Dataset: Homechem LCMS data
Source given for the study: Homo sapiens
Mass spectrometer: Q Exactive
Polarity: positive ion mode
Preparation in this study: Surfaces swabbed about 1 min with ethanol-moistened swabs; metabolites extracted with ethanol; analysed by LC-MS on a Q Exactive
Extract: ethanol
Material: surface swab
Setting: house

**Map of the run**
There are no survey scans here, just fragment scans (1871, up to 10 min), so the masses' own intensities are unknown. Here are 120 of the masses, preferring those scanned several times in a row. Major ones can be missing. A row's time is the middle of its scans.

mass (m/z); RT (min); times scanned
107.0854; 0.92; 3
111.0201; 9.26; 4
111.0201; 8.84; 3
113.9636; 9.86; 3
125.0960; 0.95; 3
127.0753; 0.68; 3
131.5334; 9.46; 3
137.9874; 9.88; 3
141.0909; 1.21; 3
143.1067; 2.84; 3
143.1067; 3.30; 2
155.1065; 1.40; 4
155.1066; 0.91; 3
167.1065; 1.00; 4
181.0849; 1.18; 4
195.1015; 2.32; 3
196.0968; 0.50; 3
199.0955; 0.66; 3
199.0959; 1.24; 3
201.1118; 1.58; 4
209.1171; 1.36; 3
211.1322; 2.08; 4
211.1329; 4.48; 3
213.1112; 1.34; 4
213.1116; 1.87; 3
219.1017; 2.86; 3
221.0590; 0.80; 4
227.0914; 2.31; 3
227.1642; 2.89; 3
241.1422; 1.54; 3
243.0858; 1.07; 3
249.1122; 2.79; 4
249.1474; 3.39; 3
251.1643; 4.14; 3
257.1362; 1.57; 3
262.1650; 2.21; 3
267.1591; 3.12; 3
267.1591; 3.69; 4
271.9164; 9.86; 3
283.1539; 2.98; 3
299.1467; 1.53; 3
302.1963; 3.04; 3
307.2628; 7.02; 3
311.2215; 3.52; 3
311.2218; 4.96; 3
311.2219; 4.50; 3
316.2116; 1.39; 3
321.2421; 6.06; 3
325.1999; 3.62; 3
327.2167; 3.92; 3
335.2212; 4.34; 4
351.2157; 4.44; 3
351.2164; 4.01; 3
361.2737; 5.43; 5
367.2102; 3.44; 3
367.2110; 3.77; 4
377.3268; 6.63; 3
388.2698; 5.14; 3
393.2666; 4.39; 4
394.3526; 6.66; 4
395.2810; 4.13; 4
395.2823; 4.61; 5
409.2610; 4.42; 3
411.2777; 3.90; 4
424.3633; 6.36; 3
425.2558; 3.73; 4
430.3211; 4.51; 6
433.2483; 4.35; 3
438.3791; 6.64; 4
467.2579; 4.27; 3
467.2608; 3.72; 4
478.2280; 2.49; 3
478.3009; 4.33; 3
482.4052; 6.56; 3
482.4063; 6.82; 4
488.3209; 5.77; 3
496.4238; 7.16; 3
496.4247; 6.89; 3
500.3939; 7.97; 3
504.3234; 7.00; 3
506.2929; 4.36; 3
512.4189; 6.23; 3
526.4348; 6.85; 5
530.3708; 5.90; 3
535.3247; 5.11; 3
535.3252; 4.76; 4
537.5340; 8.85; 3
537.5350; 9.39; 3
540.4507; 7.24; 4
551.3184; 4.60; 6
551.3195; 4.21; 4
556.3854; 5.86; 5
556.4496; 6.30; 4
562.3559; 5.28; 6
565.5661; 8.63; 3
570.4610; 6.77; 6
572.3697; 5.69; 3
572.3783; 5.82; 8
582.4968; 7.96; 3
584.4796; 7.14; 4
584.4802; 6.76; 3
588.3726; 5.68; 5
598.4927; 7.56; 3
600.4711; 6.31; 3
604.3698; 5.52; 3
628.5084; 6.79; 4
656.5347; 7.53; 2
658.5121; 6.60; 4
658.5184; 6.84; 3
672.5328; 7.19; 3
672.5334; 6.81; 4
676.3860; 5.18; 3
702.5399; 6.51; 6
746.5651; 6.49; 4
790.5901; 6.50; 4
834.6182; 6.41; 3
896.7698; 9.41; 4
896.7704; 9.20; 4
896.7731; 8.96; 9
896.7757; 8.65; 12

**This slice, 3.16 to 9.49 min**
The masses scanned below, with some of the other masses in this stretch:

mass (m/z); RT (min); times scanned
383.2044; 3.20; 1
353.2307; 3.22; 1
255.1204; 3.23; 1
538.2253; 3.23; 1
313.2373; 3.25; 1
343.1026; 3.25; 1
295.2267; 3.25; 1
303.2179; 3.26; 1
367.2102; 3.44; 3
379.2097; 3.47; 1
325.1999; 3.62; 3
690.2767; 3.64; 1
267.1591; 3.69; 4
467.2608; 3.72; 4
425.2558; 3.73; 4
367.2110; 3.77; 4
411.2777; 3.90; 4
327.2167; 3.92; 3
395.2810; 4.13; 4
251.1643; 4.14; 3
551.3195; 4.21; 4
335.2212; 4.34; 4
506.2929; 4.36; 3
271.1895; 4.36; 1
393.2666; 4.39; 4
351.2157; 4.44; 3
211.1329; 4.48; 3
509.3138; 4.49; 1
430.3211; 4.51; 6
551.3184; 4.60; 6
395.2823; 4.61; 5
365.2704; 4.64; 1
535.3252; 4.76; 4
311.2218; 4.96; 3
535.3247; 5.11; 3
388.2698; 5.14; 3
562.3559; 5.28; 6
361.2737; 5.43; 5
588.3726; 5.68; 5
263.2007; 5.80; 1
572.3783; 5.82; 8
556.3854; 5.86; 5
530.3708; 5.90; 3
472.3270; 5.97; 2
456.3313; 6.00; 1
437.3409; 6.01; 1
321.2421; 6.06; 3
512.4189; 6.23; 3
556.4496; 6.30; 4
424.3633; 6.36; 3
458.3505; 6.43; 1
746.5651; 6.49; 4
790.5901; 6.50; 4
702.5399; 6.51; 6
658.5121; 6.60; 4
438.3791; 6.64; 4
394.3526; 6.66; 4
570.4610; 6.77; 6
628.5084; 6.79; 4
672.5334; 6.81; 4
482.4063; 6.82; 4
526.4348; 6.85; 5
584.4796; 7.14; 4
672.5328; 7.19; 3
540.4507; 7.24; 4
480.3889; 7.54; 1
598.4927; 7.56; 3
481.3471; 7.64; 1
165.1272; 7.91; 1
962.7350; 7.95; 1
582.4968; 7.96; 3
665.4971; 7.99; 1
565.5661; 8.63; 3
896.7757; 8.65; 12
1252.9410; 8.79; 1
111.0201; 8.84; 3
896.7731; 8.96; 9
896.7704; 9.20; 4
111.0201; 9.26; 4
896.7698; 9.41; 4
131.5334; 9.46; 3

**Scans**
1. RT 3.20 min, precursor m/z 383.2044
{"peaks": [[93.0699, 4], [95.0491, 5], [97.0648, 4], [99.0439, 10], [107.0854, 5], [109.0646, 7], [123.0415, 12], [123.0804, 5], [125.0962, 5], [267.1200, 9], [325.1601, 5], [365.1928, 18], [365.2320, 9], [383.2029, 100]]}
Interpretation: C18H32NaO7+; most likely C18H32O7 as [M+Na]+. No structure assigned. This scan alone may not settle the call.
Peaks:
- 383.2029 = C18H32NaO7+ precursor
- 365.1928 = C18H30NaO6+ (H2O lost)
- 267.1200 = C12H20NaO5+ (C6H12O2 lost)
- 123.0415 = C5H8NaO2+
- 109.0646 = C7H9O+
- 107.0854 = C8H11+
- 99.0439 = C5H7O2+
- 97.0648 = C6H9O+
- 95.0491 = C6H7O+
- 93.0699 = C7H9+

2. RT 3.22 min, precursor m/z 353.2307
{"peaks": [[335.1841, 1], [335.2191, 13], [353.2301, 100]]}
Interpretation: Best ion formula, uncertain: C18H34NaO5+. This scan alone may not settle the call.
Peaks:
- 353.2301 = C18H34NaO5+ precursor
- 335.2191 = C18H32NaO4+ (H2O lost)

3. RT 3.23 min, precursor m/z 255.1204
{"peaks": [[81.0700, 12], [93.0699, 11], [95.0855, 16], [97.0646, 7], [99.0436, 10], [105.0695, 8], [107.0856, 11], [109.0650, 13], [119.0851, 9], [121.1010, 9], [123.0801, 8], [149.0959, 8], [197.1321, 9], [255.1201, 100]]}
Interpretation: Best ion formula, uncertain: C11H20NaO5+. This ion alone may not settle the call.
Peaks:
- 255.1201 = C11H20NaO5+ precursor
- 149.0959 = C10H13O+
- 119.0851 = C9H11+
- 109.0650 = C7H9O+
- 107.0856 = C8H11+
- 105.0695 = C8H9+
- 99.0436 = C5H7O2+ (C6H13NaO3 lost)
- 97.0646 = C6H9O+ (C5H11NaO4 lost)
- 95.0855 = C7H11+ (C4H9NaO5 lost)
- 93.0699 = C7H9+
- 81.0700 = C6H9+ (C5H11NaO5 lost)

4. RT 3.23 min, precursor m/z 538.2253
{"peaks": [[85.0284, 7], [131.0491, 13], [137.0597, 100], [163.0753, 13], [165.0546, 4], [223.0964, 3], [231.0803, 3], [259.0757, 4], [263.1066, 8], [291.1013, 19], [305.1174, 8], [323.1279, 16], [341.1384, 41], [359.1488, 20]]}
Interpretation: Tentatively Matairesinoside, COc1cc(CC2COC(=O)C2Cc2ccc(OC3OC(CO)C(O)C(O)C3O)c(OC)c2)ccc1O or a related isomer (C26H32O11, [M+NH4]+). Likely class: Lignan glycosides.
Peaks:
- 359.1488 = C20H23O6+ (C6H13NO5 lost)
- 341.1384 = C20H21O5+ (C6H15NO6 lost)
- 291.1013 = C19H15O3+
- 263.1066 = C18H15O2+
- 163.0753 = C10H11O2+
- 137.0597 = C8H9O2+
- 131.0491 = C9H7O+
- 85.0284 = C4H5O2+

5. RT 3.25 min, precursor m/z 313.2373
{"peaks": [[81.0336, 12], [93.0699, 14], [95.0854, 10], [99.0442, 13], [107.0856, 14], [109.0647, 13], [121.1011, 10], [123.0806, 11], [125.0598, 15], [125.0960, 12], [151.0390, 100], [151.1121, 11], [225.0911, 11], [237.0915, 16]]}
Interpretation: C18H33O4+; most likely C18H32O4 as [M+H]+. No structure assigned.

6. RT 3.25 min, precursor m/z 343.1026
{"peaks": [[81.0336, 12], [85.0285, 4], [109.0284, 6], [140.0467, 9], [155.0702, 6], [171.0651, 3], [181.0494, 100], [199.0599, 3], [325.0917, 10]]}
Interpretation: Tentatively COc1cc(C(=O)OCC2OC(O)C(O)C(O)C2O)cc(OC)c1O or a related isomer (C15H20O10, [M+H-H2O]+). Likely class: Tannins.
Peaks:
- 325.0917 = C15H17O8+ (H2O lost)
- 181.0494 = C9H9O4+ (C6H10O5 lost)
- 155.0702 = C8H11O3+ (C7H8O6 lost)
- 109.0284 = C6H5O2+
- 85.0285 = C4H5O2+
- 81.0336 = C5H5O+

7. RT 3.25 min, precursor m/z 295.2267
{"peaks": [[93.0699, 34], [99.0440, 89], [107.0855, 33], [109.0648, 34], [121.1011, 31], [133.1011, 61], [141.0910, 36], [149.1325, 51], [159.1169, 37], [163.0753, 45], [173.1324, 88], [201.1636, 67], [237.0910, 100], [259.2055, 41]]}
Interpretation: C18H31O3+; most likely C18H30O3 as [M+H]+. No structure assigned.
Peaks:
- 259.2055 = C18H27O+ (2 H2O lost)
- 201.1636 = C15H21+
- 159.1169 = C12H15+
- 149.1325 = C11H17+ (C7H14O3 lost)
- 141.0910 = C8H13O2+ (C10H18O lost)
- 109.0648 = C7H9O+ (C11H22O2 lost)
- 107.0855 = C8H11+ (C10H20O3 lost)
- 99.0440 = C5H7O2+ (C13H24O lost)
- 93.0699 = C7H9+

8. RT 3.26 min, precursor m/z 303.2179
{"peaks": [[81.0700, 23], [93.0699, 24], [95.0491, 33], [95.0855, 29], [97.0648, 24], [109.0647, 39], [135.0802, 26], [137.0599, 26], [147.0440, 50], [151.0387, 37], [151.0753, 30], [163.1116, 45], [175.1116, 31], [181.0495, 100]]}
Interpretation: Best ion formula, uncertain: C16H31O5+. This scan alone may not settle the call.
Peaks:
- 163.1116 = C11H15O+
- 151.0753 = C9H11O2+
- 137.0599 = C8H9O2+
- 109.0647 = C7H9O+
- 97.0648 = C6H9O+
- 95.0855 = C7H11+
- 95.0491 = C6H7O+
- 93.0699 = C7H9+
- 81.0700 = C6H9+

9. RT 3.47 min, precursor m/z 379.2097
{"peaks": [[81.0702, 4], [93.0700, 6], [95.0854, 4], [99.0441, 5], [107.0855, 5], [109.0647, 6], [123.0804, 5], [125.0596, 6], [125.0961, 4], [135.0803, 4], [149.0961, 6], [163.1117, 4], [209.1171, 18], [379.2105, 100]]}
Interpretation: Best ion formula, uncertain: C19H32NaO6+. This ion alone may not settle the call.
Peaks:
- 379.2105 = C19H32NaO6+ precursor
- 209.1171 = C12H17O3+ (C7H15NaO3 lost)
- 163.1117 = C11H15O+
- 149.0961 = C10H13O+
- 125.0596 = C7H9O2+
- 109.0647 = C7H9O+
- 107.0855 = C8H11+
- 99.0441 = C5H7O2+
- 95.0854 = C7H11+
- 93.0700 = C7H9+
- 81.0702 = C6H9+

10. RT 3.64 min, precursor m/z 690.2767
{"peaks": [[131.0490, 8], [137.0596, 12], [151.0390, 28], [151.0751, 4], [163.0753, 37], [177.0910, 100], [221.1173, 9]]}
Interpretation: C34H44NO14+; most likely C34H40O14 as [M+NH4]+. No structure assigned.
Structure candidates for C34H40O14 [M+NH4]+, most likely first:
- COc1cc(CC(CO)c2cc(C=CCO)cc(OC)c2OC2OC(COC(=O)c3ccc(O)c(OC)c3)C(O)C(O)C2O)ccc1O: 0.05
- COc1cc(OC2OC(COC(=O)c3ccc(O)c(OC)c3)C(O)C(O)C2O)cc(C2Oc3c(OC)cc(CCCO)cc3C2CO)c1: 0.05
- COc1cc(C(=O)OCC2OC(OCC3c4cc(CCCO)cc(OC)c4OC3c3ccc(O)c(OC)c3)C(O)C(O)C2O)ccc1O (in silico): 0.04
- not listed: 0.86
Peaks:
- 221.1173 = C13H17O3+
- 177.0910 = C11H13O2+
- 163.0753 = C10H11O2+
- 151.0390 = C8H7O3+
- 137.0596 = C8H9O2+
- 131.0490 = C9H7O+

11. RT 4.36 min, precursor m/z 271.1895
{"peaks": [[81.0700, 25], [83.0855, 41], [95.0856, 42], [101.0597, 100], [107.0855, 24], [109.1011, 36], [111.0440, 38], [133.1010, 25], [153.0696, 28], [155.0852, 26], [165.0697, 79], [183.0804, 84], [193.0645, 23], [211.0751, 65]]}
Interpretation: Ion formula C15H27O4+; adduct and structure open.
Structure candidates for C15H26O4 [M+H]+, most likely first:
- 6-[(Z)-non-3-enoxy]-6-oxohexanoic acid, CCCCCC=CCCOC(=O)CCCCC(=O)O: 0.13
- not listed: 0.87
Peaks:
- 155.0852 = C12H11+
- 111.0440 = C6H7O2+ (C9H20O2 lost)
- 109.1011 = C8H13+ (C7H14O4 lost)
- 107.0855 = C8H11+ (C7H16O4 lost)
- 101.0597 = C5H9O2+ (C10H18O2 lost)
- 95.0856 = C7H11+ (C8H16O4 lost)
- 83.0855 = C6H11+ (C9H16O4 lost)
- 81.0700 = C6H9+ (C9H18O4 lost)

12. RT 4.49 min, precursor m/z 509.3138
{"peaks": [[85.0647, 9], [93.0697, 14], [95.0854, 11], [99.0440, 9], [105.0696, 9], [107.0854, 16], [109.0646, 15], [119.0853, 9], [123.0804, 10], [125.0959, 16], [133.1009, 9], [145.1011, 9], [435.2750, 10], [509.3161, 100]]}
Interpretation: By mass alone: 145.1011 C11H13+, 119.0853 C9H11+, 109.0646 C7H9O+, 107.0854 C8H11+, 105.0696 C8H9+, 99.0440 C5H7O2+, 95.0854 C7H11+, 93.0697 C7H9+, 85.0647 C5H9O+.

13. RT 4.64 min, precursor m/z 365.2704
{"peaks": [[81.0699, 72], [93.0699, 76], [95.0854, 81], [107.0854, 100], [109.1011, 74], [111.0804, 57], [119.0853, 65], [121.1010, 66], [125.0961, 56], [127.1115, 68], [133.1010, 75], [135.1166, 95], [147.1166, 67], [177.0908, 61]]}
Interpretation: Formula C22H36O4 ([M+H]+), rings plus double bonds: 5. No structure assigned.
Peaks:
- 177.0908 = C11H13O2+ (C11H24O2 lost)
- 147.1166 = C11H15+
- 135.1166 = C10H15+
- 127.1115 = C8H15O+
- 119.0853 = C9H11+
- 111.0804 = C7H11O+
- 109.1011 = C8H13+
- 107.0854 = C8H11+
- 95.0854 = C7H11+
- 93.0699 = C7H9+
- 81.0699 = C6H9+

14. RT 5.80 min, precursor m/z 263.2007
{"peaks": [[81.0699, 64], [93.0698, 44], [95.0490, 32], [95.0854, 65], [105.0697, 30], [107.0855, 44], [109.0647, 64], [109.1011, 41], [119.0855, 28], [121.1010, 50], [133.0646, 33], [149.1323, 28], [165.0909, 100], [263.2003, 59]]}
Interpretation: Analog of b-Caryophyllene oxide (C=C1CCC2OC2(C)CCC2C1CC2(C)C); mass difference +42.0106, +C2H2O. So [M+H]+ of C17H26O2. The link is tentative.
Peaks:
- 263.2003 = C17H27O2+ precursor
- 165.0909 = C10H13O2+ (C7H14 lost)
- 149.1323 = C11H17+ (C6H10O2 lost)
- 133.0646 = C9H9O+ (C8H18O lost)
- 119.0855 = C9H11+ (C8H16O2 lost)
- 109.1011 = C8H13+ (C9H14O2 lost)
- 109.0647 = C7H9O+ (C10H18O lost)
- 107.0855 = C8H11+ (C9H16O2 lost)
- 105.0697 = C8H9+ (C9H18O2 lost)
- 95.0854 = C7H11+ (C10H16O2 lost)
- 95.0490 = C6H7O+ (C11H20O lost)
- 93.0698 = C7H9+ (C10H18O2 lost)
- 81.0699 = C6H9+ (C11H18O2 lost)

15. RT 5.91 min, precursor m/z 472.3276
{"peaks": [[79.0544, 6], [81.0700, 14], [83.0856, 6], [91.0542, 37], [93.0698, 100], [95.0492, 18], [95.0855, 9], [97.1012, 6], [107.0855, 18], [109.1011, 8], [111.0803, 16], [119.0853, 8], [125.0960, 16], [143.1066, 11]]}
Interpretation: Best ion formula, uncertain: C25H46NO7+.
Peaks:
- 143.1066 = C8H15O2+
- 119.0853 = C9H11+
- 111.0803 = C7H11O+
- 109.1011 = C8H13+
- 107.0855 = C8H11+
- 97.1012 = C7H13+
- 95.0855 = C7H11+
- 95.0492 = C6H7O+
- 93.0698 = C7H9+
- 91.0542 = C7H7+
- 83.0856 = C6H11+
- 81.0700 = C6H9+
- 79.0544 = C6H7+

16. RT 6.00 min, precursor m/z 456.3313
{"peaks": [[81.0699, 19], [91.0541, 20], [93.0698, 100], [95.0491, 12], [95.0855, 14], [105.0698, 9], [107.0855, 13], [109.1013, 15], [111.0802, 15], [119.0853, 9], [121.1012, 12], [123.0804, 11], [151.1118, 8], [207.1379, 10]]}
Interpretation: Best ion formula, uncertain: C25H46NO6+. This spectrum alone may not be enough to confirm it.
Peaks:
- 207.1379 = C13H19O2+
- 151.1118 = C10H15O+
- 119.0853 = C9H11+
- 111.0802 = C7H11O+
- 109.1013 = C8H13+
- 107.0855 = C8H11+
- 105.0698 = C8H9+
- 95.0855 = C7H11+
- 95.0491 = C6H7O+
- 93.0698 = C7H9+
- 91.0541 = C7H7+
- 81.0699 = C6H9+

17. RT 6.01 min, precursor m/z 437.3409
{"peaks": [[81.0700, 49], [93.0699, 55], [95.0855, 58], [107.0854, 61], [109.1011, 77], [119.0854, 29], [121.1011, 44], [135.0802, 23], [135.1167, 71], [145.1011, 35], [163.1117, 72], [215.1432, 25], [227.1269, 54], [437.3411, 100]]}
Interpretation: Ion formula C30H45O2+; adduct and structure open.
Peaks:
- 437.3411 = C30H45O2+ precursor
- 215.1432 = C15H19O+
- 163.1117 = C11H15O+
- 145.1011 = C11H13+
- 135.1167 = C10H15+
- 119.0854 = C9H11+
- 109.1011 = C8H13+
- 107.0854 = C8H11+
- 95.0855 = C7H11+
- 93.0699 = C7H9+
- 81.0700 = C6H9+

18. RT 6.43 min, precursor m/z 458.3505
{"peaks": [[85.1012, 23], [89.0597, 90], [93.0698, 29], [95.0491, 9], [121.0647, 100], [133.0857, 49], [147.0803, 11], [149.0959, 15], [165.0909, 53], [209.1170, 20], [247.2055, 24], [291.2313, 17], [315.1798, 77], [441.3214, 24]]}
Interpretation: C25H48NO6+; most likely C25H44O6 as [M+NH4]+. No structure assigned.
Structure candidates for C25H44O6 [M+NH4]+, most likely first:
- CCCCCCC(C)(C)c1ccc(OCCOCCOCCOCCOCCO)cc1: 0.15
- CCCCCCCCCc1ccc(OCCOCCOCCOCCOCCO)cc1: 0.12
- not listed: 0.73
Peaks:
- 441.3214 = C25H45O6+ (NH3 lost)
- 315.1798 = C16H27O6+ (C9H21N lost)
- 247.2055 = C17H27O+
- 209.1170 = C12H17O3+
- 165.0909 = C10H13O2+
- 149.0959 = C10H13O+
- 147.0803 = C10H11O+
- 121.0647 = C8H9O+
- 95.0491 = C6H7O+
- 93.0698 = C7H9+
- 85.1012 = C6H13+

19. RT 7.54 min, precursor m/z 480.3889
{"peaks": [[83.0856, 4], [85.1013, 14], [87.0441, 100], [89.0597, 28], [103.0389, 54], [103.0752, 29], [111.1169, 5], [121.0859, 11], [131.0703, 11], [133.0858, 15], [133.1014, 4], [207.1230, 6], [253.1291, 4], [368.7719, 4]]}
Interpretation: C25H54NO7+; most likely C25H50O7 as [M+NH4]+. No structure assigned. Likely class: Carboxylic acids and derivatives.
Structure candidates for C25H50O7 [M+NH4]+, most likely first:
- CCCCCCCCCCCCCCCOCCOCCOCCOCCOCC(=O)O: 0.08
- CCCCCCCCCCCCCCCOC(=O)COCCOCCOCCOCCO (in silico): 0.03
- CCCCCCCCCCCCCOCCOCCOCCOCCOCCC(=O)OC: 0.03
- CCCCCCCCCCCCCOCCOCCOCCOCCOCCOC(C)=O: 0.03
- not listed: 0.83
Peaks:
- 253.1291 = C10H21O7+
- 207.1230 = C9H19O5+
- 131.0703 = C6H11O3+
- 111.1169 = C8H15+
- 103.0752 = C5H11O2+
- 103.0389 = C4H7O3+
- 87.0441 = C4H7O2+
- 85.1013 = C6H13+
- 83.0856 = C6H11+

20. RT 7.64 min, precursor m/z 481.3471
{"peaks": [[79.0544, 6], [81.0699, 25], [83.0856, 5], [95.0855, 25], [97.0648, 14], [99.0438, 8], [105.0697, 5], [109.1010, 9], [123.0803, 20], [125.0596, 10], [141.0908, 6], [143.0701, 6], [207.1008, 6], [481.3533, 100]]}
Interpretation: By mass alone: 143.0701 C7H11O3+, 141.0908 C8H13O2+, 125.0596 C7H9O2+, 109.1010 C8H13+, 105.0697 C8H9+, 97.0648 C6H9O+, 95.0855 C7H11+, 83.0856 C6H11+, 81.0699 C6H9+, 79.0544 C6H7+.

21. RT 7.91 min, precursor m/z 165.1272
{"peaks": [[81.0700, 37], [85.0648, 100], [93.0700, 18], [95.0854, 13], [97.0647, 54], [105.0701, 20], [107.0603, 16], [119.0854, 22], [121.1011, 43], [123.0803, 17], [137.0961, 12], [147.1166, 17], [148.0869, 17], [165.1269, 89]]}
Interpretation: Ion formula C11H17O+; adduct and structure open.
Peaks:
- 165.1269 = C11H17O+ precursor
- 147.1166 = C11H15+ (H2O lost)
- 137.0961 = C9H13O+ (C2H4 lost)
- 119.0854 = C9H11+ (C2H6O lost)
- 105.0701 = C8H9+ (C3H8O lost)
- 97.0647 = C6H9O+ (C5H8 lost)
- 95.0854 = C7H11+ (C4H6O lost)
- 93.0700 = C7H9+ (C4H8O lost)
- 85.0648 = C5H9O+ (C6H8 lost)
- 81.0700 = C6H9+ (C5H8O lost)

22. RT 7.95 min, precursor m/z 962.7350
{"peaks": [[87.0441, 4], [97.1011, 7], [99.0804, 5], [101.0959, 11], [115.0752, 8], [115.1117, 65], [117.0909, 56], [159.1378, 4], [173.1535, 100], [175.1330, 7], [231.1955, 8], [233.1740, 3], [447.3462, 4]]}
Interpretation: Best ion formula, uncertain: C49H104NO16+.
Structure candidates for C49H100O16 [M+NH4]+, most likely first:
- CCCCOCC(C)OCC(C)OCC(C)OCC(C)OCC(C)OCC(C)OCC(C)OCC(C)OCC(C)OCC(C)OCC(C)OCC(C)OCC(C)OCC(C)OCC(C)O (in silico): 0.13
- not listed: 0.87
Peaks:
- 447.3462 = C28H47O4+
- 231.1955 = C13H27O3+
- 175.1330 = C9H19O3+
- 173.1535 = C10H21O2+
- 117.0909 = C6H13O2+
- 115.1117 = C7H15O+
- 115.0752 = C6H11O2+
- 101.0959 = C6H13O+
- 99.0804 = C6H11O+
- 97.1011 = C7H13+
- 87.0441 = C4H7O2+

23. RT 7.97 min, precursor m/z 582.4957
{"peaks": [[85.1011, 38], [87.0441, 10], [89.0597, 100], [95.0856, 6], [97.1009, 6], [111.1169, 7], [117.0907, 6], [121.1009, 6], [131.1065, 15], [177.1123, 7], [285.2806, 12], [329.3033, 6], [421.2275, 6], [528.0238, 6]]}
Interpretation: C31H68NO8+; most likely C31H64O8 as [M+NH4]+. No structure assigned. This scan alone may not settle the call.
Peaks:
- 131.1065 = C7H15O2+
- 117.0907 = C6H13O2+
- 111.1169 = C8H15+
- 97.1009 = C7H13+
- 95.0856 = C7H11+
- 87.0441 = C4H7O2+
- 85.1011 = C6H13+

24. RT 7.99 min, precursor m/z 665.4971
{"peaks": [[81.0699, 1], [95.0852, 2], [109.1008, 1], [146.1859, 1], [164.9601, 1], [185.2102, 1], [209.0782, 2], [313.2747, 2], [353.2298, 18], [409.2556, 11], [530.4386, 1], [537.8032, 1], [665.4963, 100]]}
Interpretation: Best ion formula, uncertain: C37H70NaO8+.
Peaks:
- 665.4963 = C37H70NaO8+ precursor
- 409.2556 = C21H38NaO6+
- 353.2298 = C18H34NaO5+
- 313.2747 = C19H37O3+
- 209.0782 = C9H14NaO4+
- 109.1008 = C8H13+
- 95.0852 = C7H11+
- 81.0699 = C6H9+

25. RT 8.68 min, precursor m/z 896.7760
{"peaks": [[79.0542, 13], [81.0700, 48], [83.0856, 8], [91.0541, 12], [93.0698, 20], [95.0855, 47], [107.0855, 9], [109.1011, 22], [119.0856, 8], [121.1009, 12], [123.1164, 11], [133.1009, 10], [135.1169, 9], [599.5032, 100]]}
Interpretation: C57H102NO6+; most likely C57H98O6 as [M+NH4]+. No structure assigned. Likely class: Glycerolipids.
Peaks:
- 599.5032 = C39H67O4+
- 135.1169 = C10H15+
- 123.1164 = C9H15+
- 119.0856 = C9H11+
- 109.1011 = C8H13+
- 107.0855 = C8H11+
- 95.0855 = C7H11+
- 93.0698 = C7H9+
- 91.0541 = C7H7+
- 83.0856 = C6H11+
- 81.0700 = C6H9+
- 79.0542 = C6H7+

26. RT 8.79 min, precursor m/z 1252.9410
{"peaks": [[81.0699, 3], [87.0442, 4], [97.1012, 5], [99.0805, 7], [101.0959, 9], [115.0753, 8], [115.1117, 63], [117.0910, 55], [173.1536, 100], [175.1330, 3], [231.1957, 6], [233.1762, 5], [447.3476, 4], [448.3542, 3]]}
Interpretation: By mass alone: 173.1536 C10H21O2+, 117.0910 C6H13O2+, 115.1117 C7H15O+, 115.0753 C6H11O2+, 101.0959 C6H13O+, 99.0805 C6H11O+.

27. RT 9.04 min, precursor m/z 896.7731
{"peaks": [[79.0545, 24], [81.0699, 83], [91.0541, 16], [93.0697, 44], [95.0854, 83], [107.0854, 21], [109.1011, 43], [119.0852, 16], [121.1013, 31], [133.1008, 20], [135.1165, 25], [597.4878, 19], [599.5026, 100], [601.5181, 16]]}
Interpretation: [M+NH4]+ of TG 54:6, C57H98O6 (rule-based lipid annotation).
Peaks:
- 601.5181 = C39H69O4+
- 599.5026 = C39H67O4+
- 597.4878 = C39H65O4+
- 135.1165 = C10H15+
- 119.0852 = C9H11+
- 109.1011 = C8H13+
- 107.0854 = C8H11+
- 95.0854 = C7H11+
- 93.0697 = C7H9+
- 91.0541 = C7H7+
- 81.0699 = C6H9+
- 79.0545 = C6H7+

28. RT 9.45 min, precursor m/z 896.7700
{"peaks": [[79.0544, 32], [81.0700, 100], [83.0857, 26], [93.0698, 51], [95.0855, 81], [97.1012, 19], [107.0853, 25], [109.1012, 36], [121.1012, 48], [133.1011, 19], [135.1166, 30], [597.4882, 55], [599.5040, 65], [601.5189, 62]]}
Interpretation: [M+NH4]+ of TG 54:6, C57H98O6 (rule-based lipid annotation).
Peaks:
- 601.5189 = C39H69O4+
- 599.5040 = C39H67O4+
- 597.4882 = C39H65O4+
- 135.1166 = C10H15+
- 109.1012 = C8H13+
- 107.0853 = C8H11+
- 97.1012 = C7H13+
- 95.0855 = C7H11+
- 93.0698 = C7H9+
- 83.0857 = C6H11+
- 81.0700 = C6H9+
- 79.0544 = C6H7+

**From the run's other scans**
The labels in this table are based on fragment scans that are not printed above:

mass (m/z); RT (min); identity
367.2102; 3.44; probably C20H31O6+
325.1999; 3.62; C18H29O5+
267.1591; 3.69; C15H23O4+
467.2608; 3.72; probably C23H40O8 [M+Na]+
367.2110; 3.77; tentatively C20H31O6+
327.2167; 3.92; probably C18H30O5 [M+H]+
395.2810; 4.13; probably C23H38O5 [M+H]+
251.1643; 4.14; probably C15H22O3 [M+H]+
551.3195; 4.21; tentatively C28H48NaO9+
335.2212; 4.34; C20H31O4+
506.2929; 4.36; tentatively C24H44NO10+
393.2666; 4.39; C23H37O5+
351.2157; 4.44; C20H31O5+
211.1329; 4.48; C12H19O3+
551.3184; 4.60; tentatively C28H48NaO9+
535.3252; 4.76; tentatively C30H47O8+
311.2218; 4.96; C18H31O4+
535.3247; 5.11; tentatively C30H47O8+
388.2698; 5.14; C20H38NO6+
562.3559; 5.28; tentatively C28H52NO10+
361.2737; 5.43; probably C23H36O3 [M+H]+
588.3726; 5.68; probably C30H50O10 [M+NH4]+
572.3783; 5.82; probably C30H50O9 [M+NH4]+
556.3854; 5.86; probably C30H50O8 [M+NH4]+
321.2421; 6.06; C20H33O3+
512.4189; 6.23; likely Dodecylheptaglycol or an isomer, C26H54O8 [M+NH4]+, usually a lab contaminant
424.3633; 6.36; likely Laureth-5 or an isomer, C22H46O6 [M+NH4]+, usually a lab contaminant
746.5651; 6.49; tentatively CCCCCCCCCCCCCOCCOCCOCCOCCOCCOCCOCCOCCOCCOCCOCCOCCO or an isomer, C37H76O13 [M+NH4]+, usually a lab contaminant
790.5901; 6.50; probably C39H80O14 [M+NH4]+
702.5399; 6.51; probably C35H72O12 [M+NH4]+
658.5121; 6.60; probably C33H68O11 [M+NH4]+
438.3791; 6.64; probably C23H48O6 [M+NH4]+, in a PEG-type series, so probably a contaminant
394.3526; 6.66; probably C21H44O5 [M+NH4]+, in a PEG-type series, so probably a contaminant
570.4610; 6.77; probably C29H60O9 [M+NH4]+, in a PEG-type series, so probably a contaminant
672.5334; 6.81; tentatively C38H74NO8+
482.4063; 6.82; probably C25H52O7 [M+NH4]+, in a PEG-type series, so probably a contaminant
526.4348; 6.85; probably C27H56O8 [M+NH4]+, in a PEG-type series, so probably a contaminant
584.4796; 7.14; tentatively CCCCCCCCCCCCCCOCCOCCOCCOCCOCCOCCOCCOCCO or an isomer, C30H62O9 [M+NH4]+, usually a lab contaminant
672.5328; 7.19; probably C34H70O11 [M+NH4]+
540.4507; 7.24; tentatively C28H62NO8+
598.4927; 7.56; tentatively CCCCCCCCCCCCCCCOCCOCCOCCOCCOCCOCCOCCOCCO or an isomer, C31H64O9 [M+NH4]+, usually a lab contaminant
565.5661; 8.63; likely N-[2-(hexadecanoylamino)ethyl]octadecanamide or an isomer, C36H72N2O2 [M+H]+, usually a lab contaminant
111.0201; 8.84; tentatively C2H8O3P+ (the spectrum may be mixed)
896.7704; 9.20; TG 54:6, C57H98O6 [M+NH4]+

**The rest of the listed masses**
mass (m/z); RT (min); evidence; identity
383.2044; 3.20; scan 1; probably C18H32O7 [M+Na]+
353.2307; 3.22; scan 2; tentatively C18H34NaO5+
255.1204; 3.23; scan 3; tentatively C11H20NaO5+
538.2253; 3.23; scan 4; tentatively Matairesinoside or an isomer, C26H32O11 [M+NH4]+
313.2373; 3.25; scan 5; probably C18H32O4 [M+H]+
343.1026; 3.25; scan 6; tentatively COc1cc(C(=O)OCC2OC(O)C(O)C(O)C2O)cc(OC)c1O or an isomer, C15H20O10 [M+H-H2O]+
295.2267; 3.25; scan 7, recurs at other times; probably C18H30O3 [M+H]+ (perhaps background, or a peak's tail)
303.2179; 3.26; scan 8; tentatively C16H31O5+
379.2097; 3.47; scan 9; tentatively C19H32NaO6+
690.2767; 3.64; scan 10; probably C34H40O14 [M+NH4]+
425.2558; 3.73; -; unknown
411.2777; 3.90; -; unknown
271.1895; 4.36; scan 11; C15H27O4+
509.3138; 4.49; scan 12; unknown
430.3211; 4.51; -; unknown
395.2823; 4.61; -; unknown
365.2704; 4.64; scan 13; probably C22H36O4 [M+H]+
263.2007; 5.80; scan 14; probably C17H26O2 [M+H]+
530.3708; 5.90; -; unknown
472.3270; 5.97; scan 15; tentatively C25H46NO7+
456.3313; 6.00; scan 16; tentatively C25H46NO6+
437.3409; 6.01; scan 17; C30H45O2+
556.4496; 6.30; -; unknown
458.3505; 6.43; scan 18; probably C25H44O6 [M+NH4]+
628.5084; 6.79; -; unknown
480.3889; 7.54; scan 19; probably C25H50O7 [M+NH4]+
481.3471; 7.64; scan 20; unknown
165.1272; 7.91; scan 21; C11H17O+
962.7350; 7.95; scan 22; tentatively C49H104NO16+
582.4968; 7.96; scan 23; probably C31H64O8 [M+NH4]+
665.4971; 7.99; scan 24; tentatively C37H70NaO8+
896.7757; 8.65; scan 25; probably C57H98O6 [M+NH4]+
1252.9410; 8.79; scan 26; unknown
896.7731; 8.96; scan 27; TG 54:6, C57H98O6 [M+NH4]+
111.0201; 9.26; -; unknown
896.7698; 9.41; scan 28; TG 54:6, C57H98O6 [M+NH4]+
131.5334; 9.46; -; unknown